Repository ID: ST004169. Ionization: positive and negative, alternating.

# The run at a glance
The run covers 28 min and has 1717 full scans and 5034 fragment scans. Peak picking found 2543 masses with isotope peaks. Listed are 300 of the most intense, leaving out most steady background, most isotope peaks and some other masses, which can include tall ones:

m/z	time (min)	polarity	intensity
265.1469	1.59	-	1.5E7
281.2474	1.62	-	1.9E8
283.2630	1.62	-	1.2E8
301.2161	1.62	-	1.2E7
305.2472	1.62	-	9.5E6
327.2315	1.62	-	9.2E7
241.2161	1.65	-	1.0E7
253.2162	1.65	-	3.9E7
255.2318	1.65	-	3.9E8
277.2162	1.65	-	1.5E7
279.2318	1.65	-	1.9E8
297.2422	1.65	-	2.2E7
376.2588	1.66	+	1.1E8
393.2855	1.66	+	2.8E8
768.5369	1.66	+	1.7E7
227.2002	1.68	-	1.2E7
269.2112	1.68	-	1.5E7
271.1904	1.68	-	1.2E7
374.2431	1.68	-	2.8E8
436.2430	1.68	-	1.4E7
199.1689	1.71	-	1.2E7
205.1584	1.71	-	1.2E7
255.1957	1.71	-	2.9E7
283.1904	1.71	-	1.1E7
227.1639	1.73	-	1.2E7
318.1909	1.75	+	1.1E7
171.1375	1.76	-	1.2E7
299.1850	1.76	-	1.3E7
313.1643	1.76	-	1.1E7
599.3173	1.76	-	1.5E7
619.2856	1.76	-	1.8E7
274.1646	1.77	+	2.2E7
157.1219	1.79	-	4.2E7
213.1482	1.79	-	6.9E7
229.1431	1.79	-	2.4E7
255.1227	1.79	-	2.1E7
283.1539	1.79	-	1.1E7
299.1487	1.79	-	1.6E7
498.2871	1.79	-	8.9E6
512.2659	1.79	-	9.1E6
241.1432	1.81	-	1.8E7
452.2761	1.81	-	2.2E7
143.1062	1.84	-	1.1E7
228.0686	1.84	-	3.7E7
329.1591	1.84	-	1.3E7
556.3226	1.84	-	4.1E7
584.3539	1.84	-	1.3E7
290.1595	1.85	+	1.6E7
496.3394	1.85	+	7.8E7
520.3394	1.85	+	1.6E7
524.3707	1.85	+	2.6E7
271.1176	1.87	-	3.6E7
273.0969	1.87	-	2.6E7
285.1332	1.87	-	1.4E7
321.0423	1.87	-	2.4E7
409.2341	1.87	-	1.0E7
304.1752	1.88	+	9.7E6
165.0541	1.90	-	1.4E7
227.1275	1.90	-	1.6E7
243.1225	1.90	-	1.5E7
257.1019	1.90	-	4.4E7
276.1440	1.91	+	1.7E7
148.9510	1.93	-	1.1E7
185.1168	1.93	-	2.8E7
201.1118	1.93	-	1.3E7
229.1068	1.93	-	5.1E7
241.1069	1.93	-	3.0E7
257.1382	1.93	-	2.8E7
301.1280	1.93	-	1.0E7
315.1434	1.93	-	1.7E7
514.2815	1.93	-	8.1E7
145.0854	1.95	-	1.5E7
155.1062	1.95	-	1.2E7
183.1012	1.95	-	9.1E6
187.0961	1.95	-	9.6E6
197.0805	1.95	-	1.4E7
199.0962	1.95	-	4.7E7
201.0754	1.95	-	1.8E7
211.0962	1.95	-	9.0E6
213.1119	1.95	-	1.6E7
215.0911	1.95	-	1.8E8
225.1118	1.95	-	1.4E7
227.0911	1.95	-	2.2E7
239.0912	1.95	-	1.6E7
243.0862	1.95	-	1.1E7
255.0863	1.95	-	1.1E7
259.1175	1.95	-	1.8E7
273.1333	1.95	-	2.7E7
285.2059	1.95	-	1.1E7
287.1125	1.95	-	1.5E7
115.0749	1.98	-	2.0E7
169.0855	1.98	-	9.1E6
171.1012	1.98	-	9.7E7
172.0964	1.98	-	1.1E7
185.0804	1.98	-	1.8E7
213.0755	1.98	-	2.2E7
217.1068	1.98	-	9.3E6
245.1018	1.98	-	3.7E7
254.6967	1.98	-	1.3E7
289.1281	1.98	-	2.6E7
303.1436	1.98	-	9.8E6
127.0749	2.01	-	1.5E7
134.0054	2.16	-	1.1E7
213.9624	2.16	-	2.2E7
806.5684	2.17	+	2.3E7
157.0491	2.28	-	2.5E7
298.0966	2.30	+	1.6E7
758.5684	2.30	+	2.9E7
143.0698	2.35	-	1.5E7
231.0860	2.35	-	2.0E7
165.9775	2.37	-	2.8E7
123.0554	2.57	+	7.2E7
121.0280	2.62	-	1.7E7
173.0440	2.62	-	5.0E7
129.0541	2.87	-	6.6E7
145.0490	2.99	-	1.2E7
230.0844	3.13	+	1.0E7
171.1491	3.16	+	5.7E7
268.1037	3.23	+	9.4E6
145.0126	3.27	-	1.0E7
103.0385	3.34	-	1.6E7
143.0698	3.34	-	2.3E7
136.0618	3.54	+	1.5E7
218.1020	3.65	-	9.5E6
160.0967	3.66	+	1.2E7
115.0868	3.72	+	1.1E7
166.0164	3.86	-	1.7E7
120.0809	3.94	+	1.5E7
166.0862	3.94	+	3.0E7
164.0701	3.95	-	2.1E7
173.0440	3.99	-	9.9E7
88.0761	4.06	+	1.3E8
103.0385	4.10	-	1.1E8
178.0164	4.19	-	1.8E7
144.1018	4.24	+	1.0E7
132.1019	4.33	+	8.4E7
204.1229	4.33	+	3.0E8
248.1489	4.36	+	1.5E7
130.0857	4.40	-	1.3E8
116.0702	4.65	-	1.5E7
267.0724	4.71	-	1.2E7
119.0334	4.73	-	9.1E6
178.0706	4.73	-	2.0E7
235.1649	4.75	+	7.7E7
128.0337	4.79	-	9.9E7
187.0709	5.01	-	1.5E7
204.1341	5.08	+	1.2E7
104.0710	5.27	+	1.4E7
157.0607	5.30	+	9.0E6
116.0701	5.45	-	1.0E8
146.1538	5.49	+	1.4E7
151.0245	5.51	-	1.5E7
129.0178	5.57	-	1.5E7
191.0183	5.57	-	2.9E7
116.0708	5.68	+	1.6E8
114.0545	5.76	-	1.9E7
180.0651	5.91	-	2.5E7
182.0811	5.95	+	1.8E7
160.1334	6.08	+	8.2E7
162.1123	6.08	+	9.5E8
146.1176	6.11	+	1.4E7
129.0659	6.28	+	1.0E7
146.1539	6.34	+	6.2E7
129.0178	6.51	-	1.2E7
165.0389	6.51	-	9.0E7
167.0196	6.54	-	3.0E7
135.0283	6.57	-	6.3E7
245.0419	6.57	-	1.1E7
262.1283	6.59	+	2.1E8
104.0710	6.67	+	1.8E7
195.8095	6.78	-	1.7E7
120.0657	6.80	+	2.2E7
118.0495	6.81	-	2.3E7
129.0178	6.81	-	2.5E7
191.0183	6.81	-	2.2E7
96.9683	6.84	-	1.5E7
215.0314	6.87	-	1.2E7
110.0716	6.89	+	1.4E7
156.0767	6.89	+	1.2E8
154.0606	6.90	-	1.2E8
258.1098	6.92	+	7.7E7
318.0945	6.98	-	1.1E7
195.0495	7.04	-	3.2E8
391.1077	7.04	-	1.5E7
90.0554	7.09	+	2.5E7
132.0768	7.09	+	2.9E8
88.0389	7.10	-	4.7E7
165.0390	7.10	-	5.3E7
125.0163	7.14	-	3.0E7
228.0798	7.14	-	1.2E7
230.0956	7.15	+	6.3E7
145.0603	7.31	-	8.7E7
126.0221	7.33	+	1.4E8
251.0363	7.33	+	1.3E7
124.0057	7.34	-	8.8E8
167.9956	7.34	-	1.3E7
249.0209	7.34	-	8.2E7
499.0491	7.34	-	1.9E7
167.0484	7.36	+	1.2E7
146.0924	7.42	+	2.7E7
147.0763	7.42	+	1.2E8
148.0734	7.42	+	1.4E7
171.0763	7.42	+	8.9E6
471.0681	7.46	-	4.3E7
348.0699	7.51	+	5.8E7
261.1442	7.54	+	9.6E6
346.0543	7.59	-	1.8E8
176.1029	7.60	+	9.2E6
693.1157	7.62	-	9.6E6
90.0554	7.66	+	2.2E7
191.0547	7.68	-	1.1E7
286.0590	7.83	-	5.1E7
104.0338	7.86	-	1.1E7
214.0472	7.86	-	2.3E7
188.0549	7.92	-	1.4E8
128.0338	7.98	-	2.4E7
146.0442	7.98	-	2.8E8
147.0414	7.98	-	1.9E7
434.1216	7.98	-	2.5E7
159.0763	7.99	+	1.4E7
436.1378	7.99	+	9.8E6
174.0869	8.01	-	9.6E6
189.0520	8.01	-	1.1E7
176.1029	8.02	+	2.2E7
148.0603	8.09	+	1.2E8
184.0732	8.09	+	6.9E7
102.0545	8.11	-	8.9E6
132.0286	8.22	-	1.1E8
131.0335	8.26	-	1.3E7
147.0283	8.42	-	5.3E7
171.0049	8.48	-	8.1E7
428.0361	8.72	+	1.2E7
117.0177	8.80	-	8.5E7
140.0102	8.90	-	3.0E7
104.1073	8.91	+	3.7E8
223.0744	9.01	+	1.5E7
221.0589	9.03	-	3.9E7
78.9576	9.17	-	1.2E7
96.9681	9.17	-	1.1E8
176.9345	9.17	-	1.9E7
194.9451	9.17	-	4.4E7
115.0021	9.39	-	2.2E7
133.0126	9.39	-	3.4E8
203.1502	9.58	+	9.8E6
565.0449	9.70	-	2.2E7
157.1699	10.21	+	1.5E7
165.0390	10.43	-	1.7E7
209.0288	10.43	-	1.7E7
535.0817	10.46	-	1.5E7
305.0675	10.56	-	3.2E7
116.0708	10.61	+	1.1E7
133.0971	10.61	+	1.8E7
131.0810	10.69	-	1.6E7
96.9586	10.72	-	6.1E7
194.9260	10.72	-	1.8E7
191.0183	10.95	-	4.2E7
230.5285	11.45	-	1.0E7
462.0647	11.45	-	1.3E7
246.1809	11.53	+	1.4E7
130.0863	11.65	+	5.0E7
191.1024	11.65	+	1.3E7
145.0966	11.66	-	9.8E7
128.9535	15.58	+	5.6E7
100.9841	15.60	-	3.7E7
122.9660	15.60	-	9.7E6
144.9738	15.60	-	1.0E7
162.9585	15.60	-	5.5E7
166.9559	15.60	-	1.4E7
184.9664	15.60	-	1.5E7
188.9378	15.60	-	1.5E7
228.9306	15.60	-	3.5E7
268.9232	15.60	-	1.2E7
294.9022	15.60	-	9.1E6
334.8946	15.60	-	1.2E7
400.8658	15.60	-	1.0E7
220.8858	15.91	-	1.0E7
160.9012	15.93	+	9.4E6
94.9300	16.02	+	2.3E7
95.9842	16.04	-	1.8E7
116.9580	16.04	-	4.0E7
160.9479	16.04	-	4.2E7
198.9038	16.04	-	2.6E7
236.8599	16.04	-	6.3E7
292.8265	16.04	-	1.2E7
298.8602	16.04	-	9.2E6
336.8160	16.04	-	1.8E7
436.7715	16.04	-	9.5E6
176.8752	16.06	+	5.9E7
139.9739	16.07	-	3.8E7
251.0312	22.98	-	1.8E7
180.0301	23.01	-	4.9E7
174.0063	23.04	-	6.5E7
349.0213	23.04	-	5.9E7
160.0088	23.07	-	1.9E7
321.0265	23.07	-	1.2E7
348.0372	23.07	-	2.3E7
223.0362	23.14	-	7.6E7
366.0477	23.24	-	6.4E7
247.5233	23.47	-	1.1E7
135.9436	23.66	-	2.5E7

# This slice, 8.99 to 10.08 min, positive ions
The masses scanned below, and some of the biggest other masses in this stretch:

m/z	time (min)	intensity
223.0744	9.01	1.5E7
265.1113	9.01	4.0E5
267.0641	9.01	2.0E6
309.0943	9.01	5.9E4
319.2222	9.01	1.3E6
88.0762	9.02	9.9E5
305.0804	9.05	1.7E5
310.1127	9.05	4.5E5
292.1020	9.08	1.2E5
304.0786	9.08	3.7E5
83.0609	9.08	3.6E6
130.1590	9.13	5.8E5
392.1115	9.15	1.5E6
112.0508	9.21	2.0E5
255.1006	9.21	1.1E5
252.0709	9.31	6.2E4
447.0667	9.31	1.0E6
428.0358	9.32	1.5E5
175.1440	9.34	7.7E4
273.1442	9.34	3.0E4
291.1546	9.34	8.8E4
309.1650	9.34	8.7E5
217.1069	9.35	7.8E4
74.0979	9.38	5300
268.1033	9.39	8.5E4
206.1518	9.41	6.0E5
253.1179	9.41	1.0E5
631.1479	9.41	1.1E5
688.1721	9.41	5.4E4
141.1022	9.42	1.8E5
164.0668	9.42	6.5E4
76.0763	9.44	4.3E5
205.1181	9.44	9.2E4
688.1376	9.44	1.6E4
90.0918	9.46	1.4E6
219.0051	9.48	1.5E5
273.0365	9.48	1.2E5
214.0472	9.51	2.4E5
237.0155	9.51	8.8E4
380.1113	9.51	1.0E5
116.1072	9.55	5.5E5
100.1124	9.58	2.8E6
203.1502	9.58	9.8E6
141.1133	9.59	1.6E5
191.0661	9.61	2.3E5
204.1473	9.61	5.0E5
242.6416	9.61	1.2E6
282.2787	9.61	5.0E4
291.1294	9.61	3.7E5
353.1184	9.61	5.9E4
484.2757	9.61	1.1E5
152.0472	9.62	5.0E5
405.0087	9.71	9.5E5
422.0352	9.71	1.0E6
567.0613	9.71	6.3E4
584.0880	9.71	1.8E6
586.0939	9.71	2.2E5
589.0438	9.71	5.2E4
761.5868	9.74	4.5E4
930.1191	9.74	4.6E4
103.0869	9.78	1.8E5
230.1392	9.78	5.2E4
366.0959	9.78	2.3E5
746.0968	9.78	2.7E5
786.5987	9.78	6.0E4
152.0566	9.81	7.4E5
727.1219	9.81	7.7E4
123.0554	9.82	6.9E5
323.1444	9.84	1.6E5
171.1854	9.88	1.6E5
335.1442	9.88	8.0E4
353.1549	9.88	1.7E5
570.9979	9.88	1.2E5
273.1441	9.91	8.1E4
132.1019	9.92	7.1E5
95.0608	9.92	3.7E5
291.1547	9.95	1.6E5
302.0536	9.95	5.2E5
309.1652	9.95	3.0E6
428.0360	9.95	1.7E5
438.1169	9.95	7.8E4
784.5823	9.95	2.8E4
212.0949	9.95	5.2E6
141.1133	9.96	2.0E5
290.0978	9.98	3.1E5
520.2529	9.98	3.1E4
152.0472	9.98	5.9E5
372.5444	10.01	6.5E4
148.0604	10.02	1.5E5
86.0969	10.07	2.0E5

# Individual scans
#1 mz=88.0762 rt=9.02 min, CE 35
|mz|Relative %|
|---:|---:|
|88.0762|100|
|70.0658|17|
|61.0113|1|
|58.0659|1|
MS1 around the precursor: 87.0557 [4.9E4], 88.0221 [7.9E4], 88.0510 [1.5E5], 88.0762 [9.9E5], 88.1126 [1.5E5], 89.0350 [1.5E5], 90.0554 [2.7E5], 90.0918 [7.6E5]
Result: Likely formula C4H9NO ([M+H]+, ion C4H10NO+).
Peak formulas, by exact mass:
70.0658 C4H8N+ (H2O lost)
88.0762 C4H10NO+ precursor
Chance of each structure for C4H9NO [M+H]+:
0.31 2-(1-Aziridinyl)ethanol, OCCN1CC1
0.08 3-aminobut-3-en-2-ol, C=C(N)C(C)O
0.07 3-amino-2-methylprop-2-en-1-ol, CC(=CN)CO
0.54 none of these

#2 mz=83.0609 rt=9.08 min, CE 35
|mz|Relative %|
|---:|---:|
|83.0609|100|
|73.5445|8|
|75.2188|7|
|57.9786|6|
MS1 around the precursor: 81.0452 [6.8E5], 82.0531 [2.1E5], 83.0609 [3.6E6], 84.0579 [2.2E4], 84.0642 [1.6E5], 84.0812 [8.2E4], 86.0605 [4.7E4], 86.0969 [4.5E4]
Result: Ion formula probably C4H7N2+. Another ion of the same compound would help confirm this.

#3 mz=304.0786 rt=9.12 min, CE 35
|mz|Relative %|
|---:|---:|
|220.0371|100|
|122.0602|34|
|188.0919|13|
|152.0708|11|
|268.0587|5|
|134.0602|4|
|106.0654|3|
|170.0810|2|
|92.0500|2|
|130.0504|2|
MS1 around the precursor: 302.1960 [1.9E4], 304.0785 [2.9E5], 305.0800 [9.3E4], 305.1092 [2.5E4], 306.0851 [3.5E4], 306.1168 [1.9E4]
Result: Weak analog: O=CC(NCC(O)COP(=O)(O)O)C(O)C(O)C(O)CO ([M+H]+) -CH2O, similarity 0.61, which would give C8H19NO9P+.

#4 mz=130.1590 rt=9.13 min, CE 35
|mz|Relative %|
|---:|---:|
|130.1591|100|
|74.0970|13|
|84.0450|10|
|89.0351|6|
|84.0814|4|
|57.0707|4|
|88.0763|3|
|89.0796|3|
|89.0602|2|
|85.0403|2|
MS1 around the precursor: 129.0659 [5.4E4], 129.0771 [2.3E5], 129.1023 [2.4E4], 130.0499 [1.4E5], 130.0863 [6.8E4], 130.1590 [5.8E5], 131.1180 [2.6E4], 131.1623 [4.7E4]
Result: Composition C8H20N+; not identified further.

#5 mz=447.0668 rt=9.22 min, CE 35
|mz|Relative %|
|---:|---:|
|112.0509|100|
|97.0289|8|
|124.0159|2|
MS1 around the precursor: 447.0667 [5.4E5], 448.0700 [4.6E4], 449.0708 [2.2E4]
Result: Likely Cdp-ethanolamine, NCCOP(=O)(O)OP(=O)(O)OCC1OC(n2ccc(N)nc2=O)C(O)C1O or a close isomer (C11H20N4O11P2, [M+H]+).
Peak formulas, by exact mass:
97.0289 C5H5O2+
Chance of each structure for C11H20N4O11P2 [M+H]+:
0.24 Cdp-ethanolamine, NCCOP(=O)(O)OP(=O)(O)OCC1OC(n2ccc(N)nc2=O)C(O)C1O
0.76 none of these

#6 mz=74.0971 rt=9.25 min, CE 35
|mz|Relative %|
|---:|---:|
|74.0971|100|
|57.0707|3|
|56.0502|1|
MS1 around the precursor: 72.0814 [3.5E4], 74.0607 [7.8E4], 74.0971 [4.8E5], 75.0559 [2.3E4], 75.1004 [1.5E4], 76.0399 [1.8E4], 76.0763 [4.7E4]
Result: Ion formula probably C4H12N+. Likely class: Organonitrogen compounds.
Peak formulas, by exact mass:
57.0707 C4H9+ (NH3 lost)
74.0971 C4H12N+ precursor

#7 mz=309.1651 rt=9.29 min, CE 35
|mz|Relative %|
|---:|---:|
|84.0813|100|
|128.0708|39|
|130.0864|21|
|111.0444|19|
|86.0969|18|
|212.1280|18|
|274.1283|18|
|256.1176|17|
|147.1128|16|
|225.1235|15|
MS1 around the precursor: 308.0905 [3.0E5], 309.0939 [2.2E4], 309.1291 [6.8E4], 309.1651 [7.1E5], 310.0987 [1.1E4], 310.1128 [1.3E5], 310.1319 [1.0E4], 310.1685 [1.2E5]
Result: [M+H]+ of C12H24N2O7; best candidate, uncertain: fructosyl-lysine, NC(CCCCNCC(=O)C(O)C(O)C(O)CO)C(=O)O. Likely class: Carboxylic acids and derivatives.
Peak formulas, by exact mass:
84.0813 C5H10N+
86.0969 C5H12N+
111.0444 C6H7O2+
128.0708 C6H10NO2+
130.0864 C6H12NO2+
147.1128 C6H15N2O2+
212.1280 C11H18NO3+
225.1235 C11H17N2O3+
256.1176 C12H18NO5+ (2 H2O + NH3 lost)
274.1283 C12H20NO6+ (H2O + NH3 lost)
Chance of each structure for C12H24N2O7 [M+H]+:
0.53 fructosyl-lysine, NC(CCCCNCC(=O)C(O)C(O)C(O)CO)C(=O)O
0.47 none of these

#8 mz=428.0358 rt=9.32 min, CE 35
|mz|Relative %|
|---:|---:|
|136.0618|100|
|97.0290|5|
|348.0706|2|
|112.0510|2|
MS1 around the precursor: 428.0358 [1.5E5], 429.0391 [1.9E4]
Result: Likely Adenosine 5'-diphosphate, Nc1ncnc2c1ncn2C1OC(COP(=O)(O)OP(=O)(O)O)C(O)C1O or a close isomer (C10H15N5O10P2, [M+H]+).
Peak formulas, by exact mass:
97.0290 C5H5O2+
Chance of each structure for C10H15N5O10P2 [M+H]+:
0.35 Adenosine 5'-diphosphate, Nc1ncnc2c1ncn2C1OC(COP(=O)(O)OP(=O)(O)O)C(O)C1O
0.05 Adenosine 3',5'-diphosphate, Nc1ncnc2c1ncn2C1OC(COP(=O)(O)O)C(OP(=O)(O)O)C1O
0.60 none of these

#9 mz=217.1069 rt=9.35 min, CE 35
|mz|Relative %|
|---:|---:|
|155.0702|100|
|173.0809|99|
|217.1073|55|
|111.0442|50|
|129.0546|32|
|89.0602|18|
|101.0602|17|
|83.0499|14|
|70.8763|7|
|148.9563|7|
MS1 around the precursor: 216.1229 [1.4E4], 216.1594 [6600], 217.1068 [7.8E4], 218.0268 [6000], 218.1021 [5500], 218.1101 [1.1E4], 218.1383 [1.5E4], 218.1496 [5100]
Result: [M+H]+ of C10H16O5; best candidate, uncertain: Lactone G (AA-DEG), O=C1CCCCC(=O)OCCOCCO1.
Peak formulas, by exact mass:
83.0499 C5H7O+
89.0602 C4H9O2+
101.0602 C5H9O2+
111.0442 C6H7O2+
129.0546 C6H9O3+ (C4H8O2 lost)
155.0702 C8H11O3+ (C2H6O2 lost)
173.0809 C8H13O4+ (C2H4O lost)
217.1073 C10H17O5+ precursor
Chance of each structure for C10H16O5 [M+H]+:
0.61 Lactone G (AA-DEG), O=C1CCCCC(=O)OCCOCCO1
0.39 none of these

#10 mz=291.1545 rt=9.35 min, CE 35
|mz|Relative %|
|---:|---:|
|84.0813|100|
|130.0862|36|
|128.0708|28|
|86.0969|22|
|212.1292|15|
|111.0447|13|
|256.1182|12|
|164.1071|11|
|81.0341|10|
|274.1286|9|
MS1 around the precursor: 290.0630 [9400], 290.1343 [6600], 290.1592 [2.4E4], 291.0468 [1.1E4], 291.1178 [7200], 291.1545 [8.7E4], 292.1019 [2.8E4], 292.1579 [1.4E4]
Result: Elutes with scan 7, and the two masses fit one molecule, C12H24N2O7, as [M+H]+ there and [M+H-H2O]+ here. The ion is then C12H23N2O6+.
Peak formulas, by exact mass:
81.0341 C5H5O+
84.0813 C5H10N+
86.0969 C5H12N+
111.0447 C6H7O2+
128.0708 C6H10NO2+
130.0862 C6H12NO2+
164.1071 C10H14NO+
212.1292 C11H18NO3+ (CH5NO3 lost)
256.1182 C12H18NO5+ (H2O + NH3 lost)
274.1286 C12H20NO6+ (NH3 lost)

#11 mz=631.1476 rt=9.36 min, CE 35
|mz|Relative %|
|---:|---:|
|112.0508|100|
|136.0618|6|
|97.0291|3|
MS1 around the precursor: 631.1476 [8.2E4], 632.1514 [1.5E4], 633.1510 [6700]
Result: Tentatively CMP-N-glycoloyl-beta-neuraminic acid, Nc1ccn(C2OC(COP(=O)(O)OC3(C(=O)O)CC(O)C(NC(=O)CO)C(C(O)C(O)CO)O3)C(O)C2O)c(=O)n1 or a related isomer (C20H31N4O17P, [M+H]+).
Chance of each structure for C20H31N4O17P [M+H]+:
0.40 CMP-N-glycoloyl-beta-neuraminic acid, Nc1ccn(C2OC(COP(=O)(O)OC3(C(=O)O)CC(O)C(NC(=O)CO)C(C(O)C(O)CO)O3)C(O)C2O)c(=O)n1
0.09 Nc1ccn(C2OC(COP(=O)(O)OCC(O)C(O)C3OC(O)(C(=O)O)CC(O)C3NC(=O)CO)C(O)C2O)c(=O)n1
0.05 CC(=O)NC1C(O)CC(OOP(=O)(O)OCC2OC(n3ccc(N)nc3=O)C(O)C2O)(C(=O)O)OC1C(O)C(O)CO
0.04 Nc1ccn(C2OC(COP(=O)(O)O)C(OC(=O)C3(O)CC(O)C(NC(=O)CO)C(C(O)C(O)CO)O3)C2O)c(=O)n1
0.42 none of these

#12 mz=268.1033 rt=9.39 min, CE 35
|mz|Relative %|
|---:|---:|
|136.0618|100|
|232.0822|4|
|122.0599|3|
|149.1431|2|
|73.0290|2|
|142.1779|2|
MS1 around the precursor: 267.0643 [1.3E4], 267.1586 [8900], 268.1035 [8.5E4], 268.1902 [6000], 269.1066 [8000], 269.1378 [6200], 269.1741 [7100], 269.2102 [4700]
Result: Tentatively Adenosine, Nc1ncnc2c1ncn2C1OC(CO)C(O)C1O or a related isomer (C10H13N5O4, [M+H]+).
Peak formulas, by exact mass:
136.0618 C5H6N5+
Chance of each structure for C10H13N5O4 [M+H]+:
0.31 Adenosine, Nc1ncnc2c1ncn2C1OC(CO)C(O)C1O
0.69 none of these

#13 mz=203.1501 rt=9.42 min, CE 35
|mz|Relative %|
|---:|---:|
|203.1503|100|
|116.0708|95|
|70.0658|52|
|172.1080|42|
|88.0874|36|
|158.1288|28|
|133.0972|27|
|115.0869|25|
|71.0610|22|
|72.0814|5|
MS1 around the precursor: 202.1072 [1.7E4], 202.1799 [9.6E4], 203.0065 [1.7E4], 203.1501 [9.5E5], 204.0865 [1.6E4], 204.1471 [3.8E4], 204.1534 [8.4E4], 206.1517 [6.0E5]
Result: Symmetric dimethylarginine, C8H18N4O2, [M+H]+, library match (level 2). SMILES CN=C(NC)NCCCC(N)C(=O)O The isomer N,N-dimethylarginine (CN(C)C(=N)NCCCC(N)C(=O)O) fits about as well.
Peak formulas, by exact mass:
70.0658 C4H8N+
71.0610 C3H7N2+
72.0814 C4H10N+
88.0874 C3H10N3+
115.0869 C5H11N2O+ (C3H8N2O lost)
116.0708 C5H10NO2+ (C3H9N3 lost)
133.0972 C5H13N2O2+ (C3H6N2 lost)
158.1288 C7H16N3O+ (CH3NO lost)
172.1080 C7H14N3O2+ (CH5N lost)
203.1503 C8H19N4O2+ precursor

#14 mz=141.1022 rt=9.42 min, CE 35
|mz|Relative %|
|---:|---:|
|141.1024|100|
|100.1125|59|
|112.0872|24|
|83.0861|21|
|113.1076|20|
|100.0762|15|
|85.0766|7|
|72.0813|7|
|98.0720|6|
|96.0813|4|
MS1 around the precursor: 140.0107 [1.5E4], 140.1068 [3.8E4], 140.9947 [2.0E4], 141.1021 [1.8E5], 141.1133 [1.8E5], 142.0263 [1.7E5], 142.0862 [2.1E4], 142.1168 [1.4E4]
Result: Composition C7H13N2O+; not identified further. The spectrum may be mixed.

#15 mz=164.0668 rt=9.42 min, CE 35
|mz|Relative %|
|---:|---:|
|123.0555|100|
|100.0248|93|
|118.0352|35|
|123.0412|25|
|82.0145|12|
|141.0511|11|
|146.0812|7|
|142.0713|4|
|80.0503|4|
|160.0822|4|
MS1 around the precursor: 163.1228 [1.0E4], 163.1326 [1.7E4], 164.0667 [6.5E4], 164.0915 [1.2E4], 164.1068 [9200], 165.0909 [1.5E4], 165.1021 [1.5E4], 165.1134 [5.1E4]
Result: Likely magnesium adduct ion: MgC6H10N3O+.

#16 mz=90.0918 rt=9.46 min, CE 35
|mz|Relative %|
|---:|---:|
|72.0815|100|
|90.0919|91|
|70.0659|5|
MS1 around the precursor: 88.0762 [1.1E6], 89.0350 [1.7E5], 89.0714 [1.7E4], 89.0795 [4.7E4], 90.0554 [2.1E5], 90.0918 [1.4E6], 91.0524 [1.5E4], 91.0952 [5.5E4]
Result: Tentatively Dimethylethanolamine, CN(C)CCO or a related isomer (C4H11NO, [M+H]+). Likely class: Organonitrogen compounds.
Peak formulas, by exact mass:
72.0815 C4H10N+ (H2O lost)
90.0919 C4H12NO+ precursor
Chance of each structure for C4H11NO [M+H]+:
0.45 Dimethylethanolamine, CN(C)CCO
0.55 none of these

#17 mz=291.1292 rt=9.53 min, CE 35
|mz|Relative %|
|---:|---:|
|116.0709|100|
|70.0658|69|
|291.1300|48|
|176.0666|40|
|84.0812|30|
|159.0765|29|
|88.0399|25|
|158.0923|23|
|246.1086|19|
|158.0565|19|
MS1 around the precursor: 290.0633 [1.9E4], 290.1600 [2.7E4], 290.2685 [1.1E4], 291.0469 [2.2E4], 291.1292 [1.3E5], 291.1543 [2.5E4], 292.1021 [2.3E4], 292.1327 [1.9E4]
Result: Best structure, with high confidence: Argininosuccinic acid, N=C(NCCCC(N)C(=O)O)NC(CC(=O)O)C(=O)O (C10H18N4O6, [M+H]+).
Peak formulas, by exact mass:
70.0658 C4H8N+
84.0812 C5H10N+
88.0399 C3H6NO2+
116.0709 C5H10NO2+
158.0565 C5H8N3O3+
158.0923 C6H12N3O2+
159.0765 C6H11N2O3+
176.0666 C5H10N3O4+
246.1086 C9H16N3O5+ (CH3NO lost)
291.1300 C10H19N4O6+ precursor
Chance of each structure for C10H18N4O6 [M+H]+:
0.98 Argininosuccinic acid, N=C(NCCCC(N)C(=O)O)NC(CC(=O)O)C(=O)O
0.02 none of these

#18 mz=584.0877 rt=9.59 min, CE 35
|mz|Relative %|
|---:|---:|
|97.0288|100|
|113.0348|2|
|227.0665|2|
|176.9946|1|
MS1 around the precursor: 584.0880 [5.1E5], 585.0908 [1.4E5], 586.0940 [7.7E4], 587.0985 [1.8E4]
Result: Composition C15H28N3O17P2+; not identified further.
Peak formulas, by exact mass:
97.0288 C5H5O2+
Chance of each structure for C15H24N2O17P2 [M+NH4]+:
0.10 O=CC(O)C(O)C(O)C(CO)OP(=O)(OCC1OC(n2ccc(=O)[nH]c2=O)C(O)C1O)OP(=O)(O)O
0.08 Uridine diphosphate glucose, O=c1nc(O)ccn1C1OC(COP(=O)(O)OP(=O)(O)OC2OC(CO)C(O)C(O)C2O)C(O)C1O
0.08 O=c1ccn(C2OC(COP(=O)(O)OP(=O)(O)OC3OC(C(O)CO)C(O)C3O)C(O)C2O)c(=O)[nH]1
0.05 O=c1ccn(C2OC(COP(=O)(OC3OC(CO)C(O)C(O)C3O)OP(=O)(O)O)C(O)C2O)c(=O)[nH]1
0.04 O=c1ccn(C2OC(COP(=O)(O)OP(=O)(O)OCC3(O)OC(CO)C(O)C3O)C(O)C2O)c(=O)[nH]1
0.65 none of these

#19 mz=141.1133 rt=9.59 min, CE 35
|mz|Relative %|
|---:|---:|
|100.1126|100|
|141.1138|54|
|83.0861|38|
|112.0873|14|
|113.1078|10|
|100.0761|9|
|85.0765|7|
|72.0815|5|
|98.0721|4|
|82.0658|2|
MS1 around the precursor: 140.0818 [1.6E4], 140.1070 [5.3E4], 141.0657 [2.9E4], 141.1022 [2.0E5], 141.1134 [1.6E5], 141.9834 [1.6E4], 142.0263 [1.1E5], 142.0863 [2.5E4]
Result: Likely Methenamine, C1N2CN3CN1CN(C2)C3 (C6H12N4, [M+H]+). The spectrum may be mixed.

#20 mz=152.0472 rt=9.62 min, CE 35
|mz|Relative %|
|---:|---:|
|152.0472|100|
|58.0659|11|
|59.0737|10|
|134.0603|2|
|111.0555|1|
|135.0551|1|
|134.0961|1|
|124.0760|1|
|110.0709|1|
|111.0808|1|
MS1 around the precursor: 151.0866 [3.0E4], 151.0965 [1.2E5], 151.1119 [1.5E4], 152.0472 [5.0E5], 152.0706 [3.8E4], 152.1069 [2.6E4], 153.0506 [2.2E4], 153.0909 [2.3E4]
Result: [M+K]+ of C6H11NO; best candidate, uncertain: Caprolactam, OC1=NCCCCC1. Another ion of the same compound would help confirm this.
Peak formulas, by exact mass:
58.0659 C3H8N+ (C3H3KO lost)
152.0472 C6H11KNO+ precursor

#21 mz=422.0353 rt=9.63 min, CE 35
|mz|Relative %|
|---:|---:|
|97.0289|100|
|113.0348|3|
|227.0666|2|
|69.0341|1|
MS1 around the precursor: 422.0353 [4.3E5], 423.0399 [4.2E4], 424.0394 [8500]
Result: Likely Uridine 5'-diphosphate, O=c1ccn(C2OC(COP(=O)(O)OP(=O)(O)O)C(O)C2O)c(=O)[nH]1 (C9H14N2O12P2, [M+NH4]+). Likely class: Pyrimidine nucleotides.
Peak formulas, by exact mass:
97.0289 C5H5O2+
Chance of each structure for C9H14N2O12P2 [M+NH4]+:
0.88 Uridine 5'-diphosphate, O=c1ccn(C2OC(COP(=O)(O)OP(=O)(O)O)C(O)C2O)c(=O)[nH]1
0.12 none of these

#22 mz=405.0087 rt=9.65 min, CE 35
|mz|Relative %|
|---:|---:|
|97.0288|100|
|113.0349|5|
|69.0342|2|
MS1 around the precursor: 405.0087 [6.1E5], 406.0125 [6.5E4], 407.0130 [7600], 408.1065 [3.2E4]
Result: Appears at about the same time as scan 21, and together they fit one molecule, C9H14N2O12P2, as [M+NH4]+ there and [M+H]+ here. Uridine 5'-diphosphate, O=c1ccn(C2OC(COP(=O)(O)OP(=O)(O)O)C(O)C2O)c(=O)[nH]1 or a close isomer (C9H14N2O12P2, [M+H]+).
Peak formulas, by exact mass:
97.0288 C5H5O2+

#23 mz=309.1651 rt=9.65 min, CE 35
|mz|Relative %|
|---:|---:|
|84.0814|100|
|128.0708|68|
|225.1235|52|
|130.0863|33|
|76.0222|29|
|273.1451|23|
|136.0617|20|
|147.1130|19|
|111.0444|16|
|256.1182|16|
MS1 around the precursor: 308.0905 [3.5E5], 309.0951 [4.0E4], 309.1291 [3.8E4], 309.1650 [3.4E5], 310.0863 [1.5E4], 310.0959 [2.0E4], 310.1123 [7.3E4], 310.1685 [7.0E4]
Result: [M+H]+ of C12H24N2O7. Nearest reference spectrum fructosyl-lysine, NC(CCCCNCC(=O)C(O)C(O)C(O)CO)C(=O)O; the fit is partial, so an isomer is as likely.
Peak formulas, by exact mass:
84.0814 C5H10N+
111.0444 C6H7O2+
128.0708 C6H10NO2+
130.0863 C6H12NO2+
147.1130 C6H15N2O2+
225.1235 C11H17N2O3+
273.1451 C12H21N2O5+ (2 H2O lost)

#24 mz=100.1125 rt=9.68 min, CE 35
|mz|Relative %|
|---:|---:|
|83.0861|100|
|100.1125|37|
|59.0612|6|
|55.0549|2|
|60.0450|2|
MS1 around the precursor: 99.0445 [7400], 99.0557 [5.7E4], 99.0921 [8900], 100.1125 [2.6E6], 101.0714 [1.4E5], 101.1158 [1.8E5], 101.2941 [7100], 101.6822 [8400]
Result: Composition C6H14N+; not identified further.
Peak formulas, by exact mass:
83.0861 C6H11+ (NH3 lost)
100.1125 C6H14N+ precursor

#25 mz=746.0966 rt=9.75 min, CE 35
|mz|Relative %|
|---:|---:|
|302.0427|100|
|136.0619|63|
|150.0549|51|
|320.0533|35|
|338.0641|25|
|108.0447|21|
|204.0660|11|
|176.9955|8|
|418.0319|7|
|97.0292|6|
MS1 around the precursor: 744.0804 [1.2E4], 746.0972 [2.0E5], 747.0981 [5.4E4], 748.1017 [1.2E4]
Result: Formula candidates: C28H29NO21P+, score 0.70. Under C28H29NO21P+: fragments: 176.9955 C5H6O5P+, 150.0549 C8H8NO2+, 136.0619 C4H10NO4+, 108.0447 C6H6NO+, 97.0292 C5H5O2+.

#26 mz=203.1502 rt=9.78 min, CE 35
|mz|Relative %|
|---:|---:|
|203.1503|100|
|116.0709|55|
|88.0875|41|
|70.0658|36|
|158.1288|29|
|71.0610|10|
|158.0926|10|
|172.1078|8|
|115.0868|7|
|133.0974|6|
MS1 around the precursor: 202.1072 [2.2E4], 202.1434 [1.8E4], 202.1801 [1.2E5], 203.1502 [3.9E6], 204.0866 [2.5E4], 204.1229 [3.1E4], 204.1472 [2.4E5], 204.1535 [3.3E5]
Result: [M+H]+ of C8H18N4O2; best candidate, uncertain: Symmetric dimethylarginine, CN=C(NC)NCCCC(N)C(=O)O.
Peak formulas, by exact mass:
70.0658 C4H8N+
71.0610 C3H7N2+
88.0875 C3H10N3+
115.0868 C5H11N2O+ (C3H8N2O lost)
116.0709 C5H10NO2+ (C3H9N3 lost)
133.0974 C5H13N2O2+ (C3H6N2 lost)
158.0926 C6H12N3O2+ (C2H7N lost)
158.1288 C7H16N3O+ (CH3NO lost)
172.1078 C7H14N3O2+ (CH5N lost)
203.1503 C8H19N4O2+ precursor
Chance of each structure for C8H18N4O2 [M+H]+:
0.53 Symmetric dimethylarginine, CN=C(NC)NCCCC(N)C(=O)O
0.12 N,N-dimethylarginine, [H]N=C(NCCCC(N)C(=O)O)N(C)C
0.35 none of these

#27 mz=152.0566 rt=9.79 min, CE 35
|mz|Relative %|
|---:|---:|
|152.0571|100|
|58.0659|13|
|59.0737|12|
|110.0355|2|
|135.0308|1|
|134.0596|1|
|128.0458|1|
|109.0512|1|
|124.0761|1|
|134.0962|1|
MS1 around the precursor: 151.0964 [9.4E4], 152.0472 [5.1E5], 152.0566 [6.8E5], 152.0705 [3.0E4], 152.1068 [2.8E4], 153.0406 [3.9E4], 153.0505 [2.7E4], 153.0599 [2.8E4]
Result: Precursor loses NH3 to 135.0308. Formula candidates: C4H10NO5+, score 0.19.

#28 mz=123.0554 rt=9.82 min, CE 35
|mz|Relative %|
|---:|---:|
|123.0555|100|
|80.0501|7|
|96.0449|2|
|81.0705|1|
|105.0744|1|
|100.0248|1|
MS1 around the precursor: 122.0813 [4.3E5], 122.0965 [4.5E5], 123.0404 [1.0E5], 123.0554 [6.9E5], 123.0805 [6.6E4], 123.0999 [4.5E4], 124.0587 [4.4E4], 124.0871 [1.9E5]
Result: Tentatively Nicotinamide, NC(=O)c1cccnc1 or a related isomer (C6H6N2O, [M+H]+).
Peak formulas, by exact mass:
80.0501 C5H6N+ (HNCO lost)
96.0449 C5H6NO+ (HCN lost)
123.0555 C6H7N2O+ precursor
Chance of each structure for C6H6N2O [M+H]+:
0.44 Nicotinamide, NC(=O)c1cccnc1
0.05 Isonicotinamide, NC(=O)c1ccncc1
0.51 none of these

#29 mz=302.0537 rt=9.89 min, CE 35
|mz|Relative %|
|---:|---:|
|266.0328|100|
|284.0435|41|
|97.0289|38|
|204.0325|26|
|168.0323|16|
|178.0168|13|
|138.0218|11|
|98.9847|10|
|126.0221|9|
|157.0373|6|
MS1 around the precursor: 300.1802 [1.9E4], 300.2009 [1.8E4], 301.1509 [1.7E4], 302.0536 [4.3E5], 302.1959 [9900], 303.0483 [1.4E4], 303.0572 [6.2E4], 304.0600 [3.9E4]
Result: Likely formula C8H15NO9S ([M+H]+, ion C8H16NO9S+).
Peak formulas, by exact mass:
97.0289 C5H5O2+
126.0221 C2H8NO3S+
138.0218 C3H8NO3S+
168.0323 C4H10NO4S+
178.0168 C5H8NO4S+
204.0325 C7H10NO4S+
266.0328 C8H12NO7S+ (2 H2O lost)
284.0435 C8H14NO8S+ (H2O lost)
Chance of each structure for C8H15NO9S [M+H]+:
0.11 O=C(NCCS(=O)(=O)O)C1OC(O)C(O)C(O)C1O (in silico)
0.89 none of these

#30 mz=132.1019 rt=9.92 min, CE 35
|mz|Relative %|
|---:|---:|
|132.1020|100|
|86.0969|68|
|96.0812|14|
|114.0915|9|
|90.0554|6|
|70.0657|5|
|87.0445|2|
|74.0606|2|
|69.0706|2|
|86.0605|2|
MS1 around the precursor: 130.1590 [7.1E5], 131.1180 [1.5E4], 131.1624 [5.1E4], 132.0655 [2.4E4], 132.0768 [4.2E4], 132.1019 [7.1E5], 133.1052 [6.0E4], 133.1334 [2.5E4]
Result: Likely formula C6H13NO2 ([M+H]+, ion C6H14NO2+).
Peak formulas, by exact mass:
70.0657 C4H8N+ (C2H6O2 lost)
86.0969 C5H12N+ (CH2O2 lost)
90.0554 C3H8NO2+ (C3H6 lost)
96.0812 C6H10N+ (2 H2O lost)
114.0915 C6H12NO+ (H2O lost)
132.1020 C6H14NO2+ precursor
Chance of each structure for C6H13NO2 [M+H]+:
0.27 Leucine, CC(C)CC(N)C(=O)O
0.06 Isoleucine, CCC(C)C(N)C(=O)O
0.67 none of these

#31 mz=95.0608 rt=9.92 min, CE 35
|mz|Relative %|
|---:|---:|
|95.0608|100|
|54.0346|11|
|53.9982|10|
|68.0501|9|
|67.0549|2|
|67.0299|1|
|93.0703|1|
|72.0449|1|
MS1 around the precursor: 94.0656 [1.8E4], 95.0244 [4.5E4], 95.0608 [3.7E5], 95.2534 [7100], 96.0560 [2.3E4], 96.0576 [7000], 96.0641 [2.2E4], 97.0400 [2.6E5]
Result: Composition C5H7N2+; not identified further.
Peak formulas, by exact mass:
54.0346 C3H4N+ (C2H3N lost)
67.0299 C3H3N2+ (C2H4 lost)
68.0501 C4H6N+ (HCN lost)
95.0608 C5H7N2+ precursor

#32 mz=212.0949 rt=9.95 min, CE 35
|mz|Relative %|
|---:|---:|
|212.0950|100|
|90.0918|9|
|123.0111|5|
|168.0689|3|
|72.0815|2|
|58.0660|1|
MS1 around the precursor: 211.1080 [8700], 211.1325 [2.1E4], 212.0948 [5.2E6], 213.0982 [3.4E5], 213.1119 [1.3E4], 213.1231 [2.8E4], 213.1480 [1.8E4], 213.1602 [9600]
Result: Composition C7H18NO4S+; not identified further.
Peak formulas, by exact mass:
58.0660 C3H8N+
72.0815 C4H10N+
90.0918 C4H12NO+
123.0111 C3H7O3S+ (C4H11NO lost)
168.0689 C5H14NO3S+ (C2H4O lost)
212.0950 C7H18NO4S+ precursor

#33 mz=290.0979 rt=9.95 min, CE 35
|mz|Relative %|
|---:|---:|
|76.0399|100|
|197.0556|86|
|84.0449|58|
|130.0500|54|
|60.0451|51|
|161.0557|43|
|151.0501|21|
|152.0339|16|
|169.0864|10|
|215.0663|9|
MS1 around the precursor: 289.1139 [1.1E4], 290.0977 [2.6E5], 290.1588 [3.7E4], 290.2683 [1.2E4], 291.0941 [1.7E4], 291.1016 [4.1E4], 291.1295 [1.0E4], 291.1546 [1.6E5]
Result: Composition C10H16N3O7+; not identified further. Likely class: Carboxylic acids and derivatives.
Peak formulas, by exact mass:
60.0451 C2H6NO+
76.0399 C2H6NO2+
84.0449 C4H6NO+
130.0500 C5H8NO3+
151.0501 C7H7N2O2+
152.0339 C7H6NO3+
161.0557 C5H9N2O4+
169.0864 C9H13O3+
197.0556 C8H9N2O4+ (C2H7NO3 lost)
215.0663 C8H11N2O5+ (C2H5NO2 lost)
Chance of each structure for C10H15N3O7 [M+H]+:
0.19 NC(CCC(=O)NC(C=O)C(=O)NCC(=O)O)C(=O)O (in silico)
0.81 none of these

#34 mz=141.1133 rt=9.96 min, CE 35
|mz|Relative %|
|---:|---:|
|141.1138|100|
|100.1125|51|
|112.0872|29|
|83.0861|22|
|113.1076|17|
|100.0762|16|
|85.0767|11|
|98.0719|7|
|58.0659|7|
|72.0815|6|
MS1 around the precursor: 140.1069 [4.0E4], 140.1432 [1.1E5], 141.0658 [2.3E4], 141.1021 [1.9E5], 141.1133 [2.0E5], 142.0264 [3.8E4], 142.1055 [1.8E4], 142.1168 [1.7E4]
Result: Likely Methenamine, C1N2CN3CN1CN(C2)C3 (C6H12N4, [M+H]+). The spectrum may be mixed.

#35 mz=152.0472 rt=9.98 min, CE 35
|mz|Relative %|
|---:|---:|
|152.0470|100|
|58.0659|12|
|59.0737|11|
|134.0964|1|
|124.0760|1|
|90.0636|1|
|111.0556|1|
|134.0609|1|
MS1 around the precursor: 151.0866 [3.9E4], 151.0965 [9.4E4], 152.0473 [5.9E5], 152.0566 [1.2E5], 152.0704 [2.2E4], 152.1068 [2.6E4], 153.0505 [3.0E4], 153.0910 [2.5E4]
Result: Likely formula C6H11NO ([M+K]+, ion C6H11KNO+). Another ion of the same compound would help confirm this.
Peak formulas, by exact mass:
58.0659 C3H8N+ (C3H3KO lost)
152.0470 C6H11KNO+ precursor

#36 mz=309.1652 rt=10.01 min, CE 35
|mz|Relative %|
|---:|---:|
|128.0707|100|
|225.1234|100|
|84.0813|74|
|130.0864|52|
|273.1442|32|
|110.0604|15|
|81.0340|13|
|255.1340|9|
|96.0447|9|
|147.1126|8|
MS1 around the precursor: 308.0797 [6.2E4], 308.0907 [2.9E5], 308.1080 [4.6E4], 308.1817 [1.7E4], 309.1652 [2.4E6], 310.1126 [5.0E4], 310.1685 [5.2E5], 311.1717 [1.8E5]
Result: [M+H]+ of fructosyl-lysine (C12H24N2O7); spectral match. NC(CCCCNCC(=O)C(O)C(O)C(O)CO)C(=O)O.
Peak formulas, by exact mass:
81.0340 C5H5O+
84.0813 C5H10N+
96.0447 C5H6NO+
110.0604 C6H8NO+
128.0707 C6H10NO2+
130.0864 C6H12NO2+
147.1126 C6H15N2O2+
225.1234 C11H17N2O3+
255.1340 C12H19N2O4+ (3 H2O lost)
273.1442 C12H21N2O5+ (2 H2O lost)

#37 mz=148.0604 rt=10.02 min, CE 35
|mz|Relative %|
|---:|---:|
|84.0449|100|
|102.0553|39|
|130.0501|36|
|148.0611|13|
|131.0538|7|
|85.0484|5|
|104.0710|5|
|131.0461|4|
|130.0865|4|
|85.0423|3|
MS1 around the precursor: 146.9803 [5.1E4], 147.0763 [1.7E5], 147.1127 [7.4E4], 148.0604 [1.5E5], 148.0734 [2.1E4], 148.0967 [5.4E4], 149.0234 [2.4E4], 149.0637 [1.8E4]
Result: Neutral formula C5H9NO4 ([M+H]+); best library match glutamic acid, SMILES NC(CCC(=O)O)C(=O)O.
Peak formulas, by exact mass:
84.0449 C4H6NO+ (CH2O2 + H2O lost)
102.0553 C4H8NO2+ (CH2O2 lost)
130.0501 C5H8NO3+ (H2O lost)
148.0611 C5H10NO4+ precursor

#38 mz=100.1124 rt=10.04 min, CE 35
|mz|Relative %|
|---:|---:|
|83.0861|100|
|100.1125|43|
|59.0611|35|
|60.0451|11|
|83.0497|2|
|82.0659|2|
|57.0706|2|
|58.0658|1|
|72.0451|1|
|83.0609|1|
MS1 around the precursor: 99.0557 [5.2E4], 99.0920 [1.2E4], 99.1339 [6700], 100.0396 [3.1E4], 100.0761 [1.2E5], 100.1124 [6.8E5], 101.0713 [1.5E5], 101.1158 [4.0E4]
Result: Composition C6H14N+; not identified further.
Peak formulas, by exact mass:
83.0861 C6H11+ (NH3 lost)
100.1125 C6H14N+ precursor

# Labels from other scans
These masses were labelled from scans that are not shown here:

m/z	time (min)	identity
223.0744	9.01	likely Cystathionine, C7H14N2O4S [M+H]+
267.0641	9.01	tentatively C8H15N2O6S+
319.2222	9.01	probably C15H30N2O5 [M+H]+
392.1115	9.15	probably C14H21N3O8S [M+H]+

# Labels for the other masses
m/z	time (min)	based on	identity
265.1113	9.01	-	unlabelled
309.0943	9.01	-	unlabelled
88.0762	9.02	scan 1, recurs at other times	probably C4H9NO [M+H]+ (perhaps background, or a peak's tail)
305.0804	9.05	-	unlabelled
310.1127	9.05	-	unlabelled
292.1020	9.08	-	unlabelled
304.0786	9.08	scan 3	unlabelled
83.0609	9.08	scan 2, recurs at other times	tentatively C4H7N2+ (perhaps background, or a peak's tail)
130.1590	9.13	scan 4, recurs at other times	probably C8H20N+ (perhaps background, or a peak's tail)
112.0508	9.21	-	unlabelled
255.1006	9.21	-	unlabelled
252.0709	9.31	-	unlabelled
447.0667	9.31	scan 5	likely Cdp-ethanolamine or an isomer, C11H20N4O11P2 [M+H]+
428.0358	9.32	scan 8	likely Adenosine 5'-diphosphate or an isomer, C10H15N5O10P2 [M+H]+
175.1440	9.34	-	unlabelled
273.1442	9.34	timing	probably [M+H-2H2O]+ of the molecule that gives 309.1650 (tentatively fructosyl-lysine)
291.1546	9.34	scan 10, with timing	probably [M+H-H2O]+ of the molecule that gives 309.1650 (tentatively fructosyl-lysine)
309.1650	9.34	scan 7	tentatively fructosyl-lysine, C12H24N2O7 [M+H]+
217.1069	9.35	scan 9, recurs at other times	tentatively Lactone G (AA-DEG), C10H16O5 [M+H]+, usually a lab contaminant (perhaps background, or a peak's tail)
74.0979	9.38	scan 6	tentatively C4H12N+
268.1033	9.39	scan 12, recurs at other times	tentatively Adenosine or an isomer, C10H13N5O4 [M+H]+ (perhaps background, or a peak's tail)
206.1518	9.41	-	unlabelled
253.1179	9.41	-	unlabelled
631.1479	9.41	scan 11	tentatively CMP-N-glycoloyl-beta-neuraminic acid or an isomer, C20H31N4O17P [M+H]+
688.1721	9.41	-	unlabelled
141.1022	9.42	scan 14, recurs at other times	probably C7H13N2O+ (the spectrum may be mixed) (perhaps background, or a peak's tail)
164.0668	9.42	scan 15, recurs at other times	probably a magnesium adduct ion (perhaps background, or a peak's tail)
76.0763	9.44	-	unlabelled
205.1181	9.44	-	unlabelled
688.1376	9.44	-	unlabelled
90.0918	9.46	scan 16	tentatively Dimethylethanolamine or an isomer, C4H11NO [M+H]+
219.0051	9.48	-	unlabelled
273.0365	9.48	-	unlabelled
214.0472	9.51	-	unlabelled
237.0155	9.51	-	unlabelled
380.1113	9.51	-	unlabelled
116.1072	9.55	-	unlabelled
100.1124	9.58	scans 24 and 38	C6H14N+
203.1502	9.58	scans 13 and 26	putatively Symmetric dimethylarginine or an isomer, C8H18N4O2 [M+H]+
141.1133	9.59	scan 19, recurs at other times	likely Methenamine, C6H12N4 [M+H]+ (the spectrum may be mixed), usually a lab contaminant (perhaps background, or a peak's tail)
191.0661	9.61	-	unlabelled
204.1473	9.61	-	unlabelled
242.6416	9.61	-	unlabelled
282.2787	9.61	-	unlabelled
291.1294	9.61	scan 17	Argininosuccinic acid, C10H18N4O6 [M+H]+
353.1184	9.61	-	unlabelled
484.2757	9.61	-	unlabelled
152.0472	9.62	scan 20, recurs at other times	tentatively Caprolactam, C6H11NO [M+K]+, usually a lab contaminant (perhaps background, or a peak's tail)
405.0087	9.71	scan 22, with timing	probably [M+H]+ of the molecule that gives 422.0352 (likely Uridine 5'-diphosphate)
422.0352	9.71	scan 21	likely Uridine 5'-diphosphate, C9H14N2O12P2 [M+NH4]+
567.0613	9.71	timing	probably [M+H]+ of the molecule that gives 584.0880 (C15H24N2O17P2)
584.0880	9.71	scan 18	C15H28N3O17P2+, which with 567.0613 and 589.0438 fits [M+NH4]+ of C15H24N2O17P2
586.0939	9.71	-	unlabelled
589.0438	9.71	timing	probably [M+Na]+ of the molecule that gives 584.0880 (C15H24N2O17P2)
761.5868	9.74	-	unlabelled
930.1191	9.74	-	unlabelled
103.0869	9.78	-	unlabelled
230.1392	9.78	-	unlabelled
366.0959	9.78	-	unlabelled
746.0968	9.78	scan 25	unlabelled
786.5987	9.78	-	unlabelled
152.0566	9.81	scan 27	unlabelled
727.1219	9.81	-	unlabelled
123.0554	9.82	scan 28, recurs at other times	tentatively Nicotinamide or an isomer, C6H6N2O [M+H]+ (perhaps background, or a peak's tail)
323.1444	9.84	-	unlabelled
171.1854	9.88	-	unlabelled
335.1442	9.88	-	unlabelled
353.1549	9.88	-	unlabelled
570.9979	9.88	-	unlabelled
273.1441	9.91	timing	probably [M+H-2H2O]+ of the molecule that gives 309.1652 (putatively fructosyl-lysine)
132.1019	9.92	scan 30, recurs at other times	probably C6H13NO2 [M+H]+ (perhaps background, or a peak's tail)
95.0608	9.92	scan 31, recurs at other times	C5H7N2+ (perhaps background, or a peak's tail)
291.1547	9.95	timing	probably [M+H-H2O]+ of the molecule that gives 309.1652 (putatively fructosyl-lysine)
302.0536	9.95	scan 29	probably C8H15NO9S [M+H]+
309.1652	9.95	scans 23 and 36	putatively fructosyl-lysine, C12H24N2O7 [M+H]+
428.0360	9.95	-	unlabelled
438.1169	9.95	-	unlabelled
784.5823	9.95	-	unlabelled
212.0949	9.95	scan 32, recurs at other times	C7H18NO4S+ (perhaps background, or a peak's tail)
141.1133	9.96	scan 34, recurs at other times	likely Methenamine, C6H12N4 [M+H]+ (the spectrum may be mixed), usually a lab contaminant (perhaps background, or a peak's tail)
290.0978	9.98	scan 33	C10H16N3O7+
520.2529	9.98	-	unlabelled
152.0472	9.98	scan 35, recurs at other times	probably C6H11NO [M+K]+ (perhaps background, or a peak's tail)
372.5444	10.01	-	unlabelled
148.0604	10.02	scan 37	putatively glutamic acid, C5H9NO4 [M+H]+
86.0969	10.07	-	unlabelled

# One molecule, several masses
- At 9.34 min, 3 masses probably come from one molecule, tentatively fructosyl-lysine (C12H24N2O7): 309.1650 [M+H]+, 291.1546 [M+H-H2O]+ and 273.1442 [M+H-2H2O]+.
- At 9.71 min, 2 masses probably come from one molecule, likely Uridine 5'-diphosphate (C9H14N2O12P2): 422.0352 [M+NH4]+ and 405.0087 [M+H]+.
- At 9.71 min, 3 masses probably come from one molecule, C15H24N2O17P2: 584.0880 [M+NH4]+, 567.0613 [M+H]+ and 589.0438 [M+Na]+.
- At 9.95 min, 3 masses probably come from one molecule, putatively fructosyl-lysine (C12H24N2O7): 309.1652 [M+H]+, 291.1547 [M+H-H2O]+ and 273.1441 [M+H-2H2O]+.